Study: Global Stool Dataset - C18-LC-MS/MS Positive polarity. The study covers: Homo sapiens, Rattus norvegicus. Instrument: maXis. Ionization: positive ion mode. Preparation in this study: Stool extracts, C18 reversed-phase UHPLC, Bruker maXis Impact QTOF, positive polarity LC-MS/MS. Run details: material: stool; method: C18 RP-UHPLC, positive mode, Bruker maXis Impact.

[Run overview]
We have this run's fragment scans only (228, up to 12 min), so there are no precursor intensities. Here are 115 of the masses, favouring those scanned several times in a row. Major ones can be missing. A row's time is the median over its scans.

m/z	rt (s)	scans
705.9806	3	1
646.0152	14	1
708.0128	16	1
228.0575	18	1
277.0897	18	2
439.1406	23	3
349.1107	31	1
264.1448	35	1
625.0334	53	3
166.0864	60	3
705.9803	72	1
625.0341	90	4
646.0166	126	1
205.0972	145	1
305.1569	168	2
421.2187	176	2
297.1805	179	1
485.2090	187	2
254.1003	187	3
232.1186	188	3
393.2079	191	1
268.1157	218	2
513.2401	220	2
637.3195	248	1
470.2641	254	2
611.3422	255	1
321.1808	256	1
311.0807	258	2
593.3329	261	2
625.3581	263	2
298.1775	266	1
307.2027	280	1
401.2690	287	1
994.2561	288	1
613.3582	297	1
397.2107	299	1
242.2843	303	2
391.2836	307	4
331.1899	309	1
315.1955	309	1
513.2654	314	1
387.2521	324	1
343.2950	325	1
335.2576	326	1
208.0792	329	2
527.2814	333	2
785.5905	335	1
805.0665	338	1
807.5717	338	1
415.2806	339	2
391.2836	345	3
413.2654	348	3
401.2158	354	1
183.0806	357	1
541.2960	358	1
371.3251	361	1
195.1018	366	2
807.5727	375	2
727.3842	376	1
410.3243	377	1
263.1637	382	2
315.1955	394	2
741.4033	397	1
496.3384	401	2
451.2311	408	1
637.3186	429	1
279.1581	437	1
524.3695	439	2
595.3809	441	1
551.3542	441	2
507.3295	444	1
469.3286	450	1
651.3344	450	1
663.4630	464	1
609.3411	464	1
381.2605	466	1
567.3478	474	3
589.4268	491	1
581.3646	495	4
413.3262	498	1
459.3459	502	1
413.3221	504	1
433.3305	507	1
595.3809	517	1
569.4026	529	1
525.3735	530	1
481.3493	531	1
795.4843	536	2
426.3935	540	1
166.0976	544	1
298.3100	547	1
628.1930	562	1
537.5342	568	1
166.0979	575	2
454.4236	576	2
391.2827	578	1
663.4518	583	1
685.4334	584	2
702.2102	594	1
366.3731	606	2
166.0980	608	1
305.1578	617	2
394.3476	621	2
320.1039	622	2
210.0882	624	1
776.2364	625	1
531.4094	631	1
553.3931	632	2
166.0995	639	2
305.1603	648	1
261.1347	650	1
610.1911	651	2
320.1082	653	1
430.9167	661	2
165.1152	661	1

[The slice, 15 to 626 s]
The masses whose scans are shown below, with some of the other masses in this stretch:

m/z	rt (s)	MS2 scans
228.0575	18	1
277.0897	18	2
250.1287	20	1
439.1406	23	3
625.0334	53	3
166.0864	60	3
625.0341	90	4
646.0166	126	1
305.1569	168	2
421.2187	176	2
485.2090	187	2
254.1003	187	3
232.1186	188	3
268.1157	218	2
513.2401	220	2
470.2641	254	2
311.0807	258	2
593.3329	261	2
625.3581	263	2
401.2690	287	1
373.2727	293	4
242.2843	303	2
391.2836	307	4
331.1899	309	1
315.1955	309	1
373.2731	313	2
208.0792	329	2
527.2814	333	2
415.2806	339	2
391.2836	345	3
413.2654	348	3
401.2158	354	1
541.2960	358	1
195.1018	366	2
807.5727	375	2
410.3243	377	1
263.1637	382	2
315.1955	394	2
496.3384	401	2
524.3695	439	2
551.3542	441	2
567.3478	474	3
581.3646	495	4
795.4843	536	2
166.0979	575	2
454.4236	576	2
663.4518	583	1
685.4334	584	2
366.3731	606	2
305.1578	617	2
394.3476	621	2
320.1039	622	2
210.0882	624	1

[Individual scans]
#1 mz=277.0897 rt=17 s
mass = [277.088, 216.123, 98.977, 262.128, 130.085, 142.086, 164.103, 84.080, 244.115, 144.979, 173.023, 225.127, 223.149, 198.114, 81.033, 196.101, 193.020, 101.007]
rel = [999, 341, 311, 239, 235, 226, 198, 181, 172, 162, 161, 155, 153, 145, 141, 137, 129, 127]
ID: By mass alone: 84.080 C5H10N+. Commonly read as 84.080 (lysine or pipecolate immonium), though other structures fit.

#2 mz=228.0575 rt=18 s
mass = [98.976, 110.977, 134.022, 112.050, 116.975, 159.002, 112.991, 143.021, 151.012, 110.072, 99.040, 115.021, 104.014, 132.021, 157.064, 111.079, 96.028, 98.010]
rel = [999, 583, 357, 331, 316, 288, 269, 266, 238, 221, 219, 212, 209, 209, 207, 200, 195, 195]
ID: No annotation.

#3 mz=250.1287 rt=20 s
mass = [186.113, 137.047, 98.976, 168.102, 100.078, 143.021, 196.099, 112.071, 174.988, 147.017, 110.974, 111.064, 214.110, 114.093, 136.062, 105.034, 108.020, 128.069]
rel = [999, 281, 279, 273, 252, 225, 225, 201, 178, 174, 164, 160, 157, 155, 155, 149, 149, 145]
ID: Losses from the precursor: CH2O2 + H2O to 186.113. Fragment formulas: 186.113 C9H16NO3+, 168.102 C9H14NO2+. Best ion formula, uncertain: C10H20NO6+.

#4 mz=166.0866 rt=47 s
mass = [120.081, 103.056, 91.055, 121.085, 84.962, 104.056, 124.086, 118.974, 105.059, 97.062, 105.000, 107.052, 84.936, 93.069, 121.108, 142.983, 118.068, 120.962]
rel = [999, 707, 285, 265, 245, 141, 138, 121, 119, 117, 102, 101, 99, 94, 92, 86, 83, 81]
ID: Losses from the precursor: CH2O2 to 120.081, C2H5NO2 to 91.055. Peaks explained: 120.081 C8H10N+, 93.069 C7H9+, 91.055 C7H7+. C9H12NO2+; most likely C9H11NO2 as [M+H]+. No structure assigned.

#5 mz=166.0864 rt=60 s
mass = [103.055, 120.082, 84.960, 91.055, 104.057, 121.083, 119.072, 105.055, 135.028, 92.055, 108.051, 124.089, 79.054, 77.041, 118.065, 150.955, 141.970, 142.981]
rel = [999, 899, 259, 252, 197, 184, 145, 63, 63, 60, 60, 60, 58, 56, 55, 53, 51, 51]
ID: Losses from the precursor: CH2O2 to 120.082, C2H5NO2 to 91.055. Likely Phenylalanine, NC(Cc1ccccc1)C(=O)O (C9H11NO2, [M+H]+). This scan alone may not settle the call. Estimated probability 0.85.
Chance of each structure for C9H11NO2 [M+H]+: Phenylalanine, NC(Cc1ccccc1)C(=O)O: 85% | other: 15%

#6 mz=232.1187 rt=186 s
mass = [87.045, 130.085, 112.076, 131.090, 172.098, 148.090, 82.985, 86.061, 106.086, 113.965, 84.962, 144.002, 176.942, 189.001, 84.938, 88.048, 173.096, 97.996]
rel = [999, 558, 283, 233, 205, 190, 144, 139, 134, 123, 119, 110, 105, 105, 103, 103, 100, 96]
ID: Losses from the precursor: C2H4O2 to 172.098, C6H10O4 to 86.061. Fragments: 130.085 C6H12NO2+, 87.045 C4H7O2+. Best ion formula, uncertain: C10H18NO5+. Estimated probability 0.61.
Chance of each structure for C10H17NO5 [M+H]+: 2-[acetyl(2-acetyloxyethyl)amino]ethyl acetate, CC(=O)OCCN(CCOC(C)=O)C(C)=O: 40% | other: 60%

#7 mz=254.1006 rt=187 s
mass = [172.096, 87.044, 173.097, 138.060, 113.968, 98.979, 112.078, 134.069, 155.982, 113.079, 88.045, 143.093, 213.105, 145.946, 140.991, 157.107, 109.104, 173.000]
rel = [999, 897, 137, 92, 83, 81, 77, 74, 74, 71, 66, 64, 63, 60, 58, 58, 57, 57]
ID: C10H17NNaO5+; most likely C10H17NO5 as [M+Na]+. No structure assigned. This ion alone may not settle the call. Estimated probability 0.75.

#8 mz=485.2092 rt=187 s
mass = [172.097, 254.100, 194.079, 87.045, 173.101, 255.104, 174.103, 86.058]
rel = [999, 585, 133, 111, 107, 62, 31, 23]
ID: Elutes with scan 7, and together they fit one molecule, C10H17NO5, as [M+Na]+ there and [2M+Na]+ here. So this ion is probably C20H34N2NaO10+.

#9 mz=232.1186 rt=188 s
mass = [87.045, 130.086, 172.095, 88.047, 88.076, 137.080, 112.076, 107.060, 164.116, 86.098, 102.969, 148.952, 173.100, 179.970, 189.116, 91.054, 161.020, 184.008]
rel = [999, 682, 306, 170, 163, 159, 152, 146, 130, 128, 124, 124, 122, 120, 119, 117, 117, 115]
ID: Appears at about the same time as scan 7, and together they fit one molecule, C10H17NO5, as [M+Na]+ there and [M+H]+ here. The ion is then C10H18NO5+.
Chance of each structure for C10H17NO5 [M+H]+: 2-[acetyl(2-acetyloxyethyl)amino]ethyl acetate, CC(=O)OCCN(CCOC(C)=O)C(C)=O: 40% | other: 60%

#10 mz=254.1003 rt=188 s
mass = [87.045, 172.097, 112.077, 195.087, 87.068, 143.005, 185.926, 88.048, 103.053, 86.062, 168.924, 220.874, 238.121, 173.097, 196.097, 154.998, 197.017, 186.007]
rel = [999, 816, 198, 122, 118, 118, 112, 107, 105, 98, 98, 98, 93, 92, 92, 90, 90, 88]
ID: C10H17NNaO5+; most likely C10H17NO5 as [M+Na]+. No structure assigned. This ion alone may not settle the call. Estimated probability 0.75.

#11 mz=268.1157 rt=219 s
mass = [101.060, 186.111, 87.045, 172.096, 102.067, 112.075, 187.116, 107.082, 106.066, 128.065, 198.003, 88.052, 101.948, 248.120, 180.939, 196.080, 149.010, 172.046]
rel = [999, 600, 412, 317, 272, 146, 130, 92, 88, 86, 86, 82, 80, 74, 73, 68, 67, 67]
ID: Best ion formula, uncertain: C11H19NNaO5+. This ion alone may not settle the call. Estimated probability 0.80.

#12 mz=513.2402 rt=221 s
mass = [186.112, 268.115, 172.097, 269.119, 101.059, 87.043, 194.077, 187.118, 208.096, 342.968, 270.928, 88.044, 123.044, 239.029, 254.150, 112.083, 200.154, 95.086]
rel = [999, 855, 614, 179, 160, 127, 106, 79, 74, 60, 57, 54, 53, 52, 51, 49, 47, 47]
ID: Peaks explained: 186.112 C9H16NO3+, 172.097 C8H14NO3+, 101.059 C5H9O2+. Best ion formula, uncertain: C22H38N2NaO10+. Estimated probability 0.78.

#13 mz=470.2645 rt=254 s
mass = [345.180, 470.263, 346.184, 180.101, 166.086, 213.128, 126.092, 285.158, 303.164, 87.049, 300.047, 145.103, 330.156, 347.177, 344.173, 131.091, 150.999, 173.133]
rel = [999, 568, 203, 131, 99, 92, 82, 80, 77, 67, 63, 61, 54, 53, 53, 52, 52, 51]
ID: By mass alone: 173.133 C13H17+, 126.092 C7H12NO+.

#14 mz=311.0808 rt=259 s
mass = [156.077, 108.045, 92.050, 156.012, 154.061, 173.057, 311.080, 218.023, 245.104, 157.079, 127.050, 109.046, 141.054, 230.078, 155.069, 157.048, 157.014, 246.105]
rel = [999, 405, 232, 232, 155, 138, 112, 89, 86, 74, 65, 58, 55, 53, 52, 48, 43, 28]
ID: Peaks explained: 156.077 C6H10N3O2+, 156.012 C6H6NO2S+, 108.045 C6H6NO+, 92.050 C6H6N+. Likely Sulfadimethoxine, COc1cc(NS(=O)(=O)c2ccc(N)cc2)nc(OC)n1 (C12H14N4O4S, [M+H]+). Estimated probability 0.77.
Chance of each structure for C12H14N4O4S [M+H]+: Sulfadimethoxine, COc1cc(NS(=O)(=O)c2ccc(N)cc2)nc(OC)n1: 77% | sulphamoprine, COc1cc(OC)nc(NS(=O)(=O)c2ccc(N)cc2)n1: 9% | Sulfadoxine, COc1ncnc(NS(=O)(=O)c2ccc(N)cc2)c1OC: 5% | other: 9%

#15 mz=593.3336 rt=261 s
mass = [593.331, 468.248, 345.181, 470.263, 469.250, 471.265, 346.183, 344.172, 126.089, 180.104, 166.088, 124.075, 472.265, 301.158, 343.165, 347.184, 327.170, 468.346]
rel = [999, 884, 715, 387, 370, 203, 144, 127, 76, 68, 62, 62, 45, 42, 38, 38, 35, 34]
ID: Assigned ions: 471.265 C30H35N2O3+, 470.263 C26H36N3O5+, 468.248 C26H34N3O5+, 124.075 C7H10NO+. Tentatively Urobilinogen, CCC1=C(C)C(Cc2[nH]c(Cc3[nH]c(CC4NC(=O)C(C)=C4CC)c(C)c3CCC(=O)O)c(CCC(=O)O)c2C)NC1=O (C33H44N4O6, [M+H]+). Estimated probability 0.57. Likely class: Tetrapyrroles and derivatives.
Chance of each structure for C33H44N4O6 [M+H]+: Urobilinogen, CCC1=C(C)C(Cc2[nH]c(Cc3[nH]c(CC4NC(=O)C(C)=C4CC)c(C)c3CCC(=O)O)c(CCC(=O)O)c2C)NC1=O: 57% | CCC=C(C)C(Cc1[nH]c(C=C2N=C(CC3NC(=O)C(C)=C3CC)C(C)=C2CCC(=O)O)c(CCC(=O)O)c1C)NC=O: 4% | CCC1=C(C)C(Cc2[nH]c(Cc3[nH]c(CC4NC(=O)C(CC)=C4C)c(C)c3CCC(=O)O)c(CCC(=O)O)c2C)NC1=O: 4% | other: 35%

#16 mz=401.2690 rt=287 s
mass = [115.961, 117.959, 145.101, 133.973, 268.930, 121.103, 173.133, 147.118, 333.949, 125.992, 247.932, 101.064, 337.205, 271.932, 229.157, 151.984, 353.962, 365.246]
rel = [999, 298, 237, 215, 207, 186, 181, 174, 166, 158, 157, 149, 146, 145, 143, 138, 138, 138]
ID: Losses from the precursor: 2 H2O to 365.246. Assigned product ions: 365.246 C25H33O2+, 229.157 C16H21O+, 173.133 C13H17+, 145.101 C11H13+. Best ion formula, uncertain: C25H37O4+. Much of the strong signal is not assigned to this ion.

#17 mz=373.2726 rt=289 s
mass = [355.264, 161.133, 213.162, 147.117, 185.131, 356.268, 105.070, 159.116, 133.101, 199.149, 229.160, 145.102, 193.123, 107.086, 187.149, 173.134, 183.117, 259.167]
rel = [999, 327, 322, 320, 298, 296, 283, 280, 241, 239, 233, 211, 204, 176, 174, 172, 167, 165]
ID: Fragment formulas: 355.264 C24H35O2+, 161.133 C12H17+. Composition C24H37O3+; not identified further. Estimated probability 0.99. Likely class: Steroids and steroid derivatives.

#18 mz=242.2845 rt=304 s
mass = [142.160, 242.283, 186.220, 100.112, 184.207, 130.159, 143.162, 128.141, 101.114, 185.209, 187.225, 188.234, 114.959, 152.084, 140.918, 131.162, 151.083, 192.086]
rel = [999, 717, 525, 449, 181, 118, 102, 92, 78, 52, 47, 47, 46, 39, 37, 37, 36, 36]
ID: Losses from the precursor: C4H8 to 186.220. Composition C16H36N+; not identified further. This scan alone may not settle the call. Estimated probability 0.97.

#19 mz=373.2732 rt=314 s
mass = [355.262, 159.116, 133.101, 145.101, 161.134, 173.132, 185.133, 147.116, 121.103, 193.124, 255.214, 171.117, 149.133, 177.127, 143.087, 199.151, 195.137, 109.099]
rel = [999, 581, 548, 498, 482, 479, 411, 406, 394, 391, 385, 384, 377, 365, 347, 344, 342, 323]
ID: Losses from the precursor: H2O to 355.262. Peaks explained: 355.262 C24H35O2+, 159.116 C12H15+. C24H37O3+; most likely C24H40O5 as [M+H-2H2O]+. No structure assigned. Estimated probability 0.84.
Chance of each structure: 1beta,3alpha,7alpha-Trihydroxy-5beta-cholan-24-oic Acid, CC(CCC(=O)O)C1CCC2C3C(O)CC4CC(O)CC(O)C4(C)C3CCC12C as [M+H-2H2O]+: 9% | 3beta,5alpha,6beta-Trihydroxycholan-24-oic Acid, CC(CCC(=O)O)C1CCC2C3CC(O)C4(O)CC(O)CCC4(C)C3CCC12C as [M+H-2H2O]+: 9% | CC(CCC(=O)O)C1CCC2C3C(O)CC4(O)CC(O)CCC4(C)C3CCC12C as [M+H-2H2O]+: 8% | Muricholic acid, CC(CCC(=O)O)C1CCC2C3C(O)C(O)C4CC(O)CCC4(C)C3CCC12C as [M+H-2H2O]+: 6% | 3beta,7beta-Dihydroxychol-5-en-24-oic Acid, CC(CCC(=O)O)C1CCC2C3C(O)C=C4CC(O)CCC4(C)C3CCC12C as [M+H-H2O]+: 6% | other: 62%

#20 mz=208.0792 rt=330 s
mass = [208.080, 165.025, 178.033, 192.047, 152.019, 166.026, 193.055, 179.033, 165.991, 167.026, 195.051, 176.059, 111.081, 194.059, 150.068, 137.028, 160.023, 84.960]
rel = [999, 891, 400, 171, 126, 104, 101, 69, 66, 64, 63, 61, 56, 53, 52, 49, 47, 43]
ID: C11H14NOS+; most likely C11H13NOS as [M+H]+. No structure assigned. This scan alone may not settle the call. Estimated probability 0.78.

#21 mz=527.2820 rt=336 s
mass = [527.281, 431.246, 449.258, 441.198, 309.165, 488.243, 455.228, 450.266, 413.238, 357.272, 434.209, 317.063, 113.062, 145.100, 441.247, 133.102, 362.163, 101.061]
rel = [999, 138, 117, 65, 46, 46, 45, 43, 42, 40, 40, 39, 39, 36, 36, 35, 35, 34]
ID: By mass alone: 133.102 C10H13+.

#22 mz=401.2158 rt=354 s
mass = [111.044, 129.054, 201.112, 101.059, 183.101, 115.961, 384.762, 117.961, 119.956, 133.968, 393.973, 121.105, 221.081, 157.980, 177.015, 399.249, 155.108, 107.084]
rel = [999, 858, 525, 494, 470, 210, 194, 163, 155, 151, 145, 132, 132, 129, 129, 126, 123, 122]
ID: Fragments: 201.112 C10H17O4+, 129.054 C6H9O3+, 111.044 C6H7O2+. Best ion formula, uncertain: C20H33O8+. Estimated probability 0.77.

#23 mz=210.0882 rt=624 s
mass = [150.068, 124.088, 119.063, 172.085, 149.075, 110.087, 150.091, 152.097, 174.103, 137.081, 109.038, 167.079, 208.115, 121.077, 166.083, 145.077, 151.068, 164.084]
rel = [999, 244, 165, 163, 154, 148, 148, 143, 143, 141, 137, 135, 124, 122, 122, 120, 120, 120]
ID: Losses from the precursor: CH2O2 to 164.084, C2H4O2 to 150.068, C3H2O3 to 124.088. Formula candidates: C7H17NO4P+ 0.19; C9H12N3O3+ 0.14.

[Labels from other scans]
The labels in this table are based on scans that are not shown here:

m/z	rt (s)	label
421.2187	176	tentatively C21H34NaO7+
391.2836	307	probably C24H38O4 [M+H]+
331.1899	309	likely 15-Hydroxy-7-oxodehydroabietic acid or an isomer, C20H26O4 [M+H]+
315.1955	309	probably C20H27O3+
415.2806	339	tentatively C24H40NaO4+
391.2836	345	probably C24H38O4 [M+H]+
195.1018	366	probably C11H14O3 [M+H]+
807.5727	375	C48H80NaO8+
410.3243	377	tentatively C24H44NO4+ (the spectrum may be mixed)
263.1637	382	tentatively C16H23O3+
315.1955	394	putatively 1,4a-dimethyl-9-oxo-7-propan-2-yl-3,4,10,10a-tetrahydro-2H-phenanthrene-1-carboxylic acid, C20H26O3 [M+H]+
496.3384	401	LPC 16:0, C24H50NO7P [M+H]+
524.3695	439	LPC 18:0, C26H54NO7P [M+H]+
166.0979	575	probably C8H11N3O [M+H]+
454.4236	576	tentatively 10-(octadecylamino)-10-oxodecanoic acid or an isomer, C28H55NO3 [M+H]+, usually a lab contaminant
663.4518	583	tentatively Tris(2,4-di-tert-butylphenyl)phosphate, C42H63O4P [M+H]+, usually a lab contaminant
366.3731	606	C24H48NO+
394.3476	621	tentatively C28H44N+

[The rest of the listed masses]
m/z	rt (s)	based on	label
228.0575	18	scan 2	unknown
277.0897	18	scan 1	unknown
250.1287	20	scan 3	tentatively C10H20NO6+
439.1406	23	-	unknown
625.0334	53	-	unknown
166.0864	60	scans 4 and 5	likely Phenylalanine, C9H11NO2 [M+H]+
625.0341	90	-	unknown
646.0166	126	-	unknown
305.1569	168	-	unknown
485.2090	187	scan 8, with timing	probably [2M+Na]+ of the molecule that gives 254.1003 (C10H17NO5)
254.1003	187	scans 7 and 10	probably C10H17NO5 [M+Na]+
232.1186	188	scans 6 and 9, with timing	probably [M+H]+ of the molecule that gives 254.1003 (C10H17NO5)
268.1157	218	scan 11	tentatively C11H19NNaO5+
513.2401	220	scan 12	tentatively C22H38N2NaO10+
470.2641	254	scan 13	unknown
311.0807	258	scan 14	likely Sulfadimethoxine, C12H14N4O4S [M+H]+, often an added standard
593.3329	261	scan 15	tentatively Urobilinogen, C33H44N4O6 [M+H]+
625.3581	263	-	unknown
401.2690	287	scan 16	tentatively C25H37O4+ (the spectrum may be mixed)
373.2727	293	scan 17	C24H37O3+
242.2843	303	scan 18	probably C16H36N+
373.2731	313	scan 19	probably C24H40O5 [M+H-2H2O]+
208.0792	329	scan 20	probably C11H13NOS [M+H]+
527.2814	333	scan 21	unknown
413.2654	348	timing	probably [M+Na]+ of the molecule that gives 391.2836 (C24H38O4)
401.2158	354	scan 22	tentatively C20H33O8+
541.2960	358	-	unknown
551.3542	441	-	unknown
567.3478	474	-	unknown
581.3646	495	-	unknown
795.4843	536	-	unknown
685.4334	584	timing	probably [M+Na]+ of the molecule that gives 663.4518 (tentatively Tris(2,4-di-tert-butylphenyl)phosphate), usually a lab contaminant
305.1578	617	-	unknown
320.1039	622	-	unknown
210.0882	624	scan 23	unknown

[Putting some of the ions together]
- At 187 s, 3 masses probably come from one molecule, C10H17NO5: 254.1003 [M+Na]+, 232.1186 [M+H]+ and 485.2090 [2M+Na]+.
- At 345 s, 2 masses probably come from one molecule, C24H38O4: 391.2836 [M+H]+ and 413.2654 [M+Na]+.
- At 583 s, 2 masses probably come from one molecule, tentatively Tris(2,4-di-tert-butylphenyl)phosphate (C42H63O4P), usually a lab contaminant: 663.4518 [M+H]+ and 685.4334 [M+Na]+.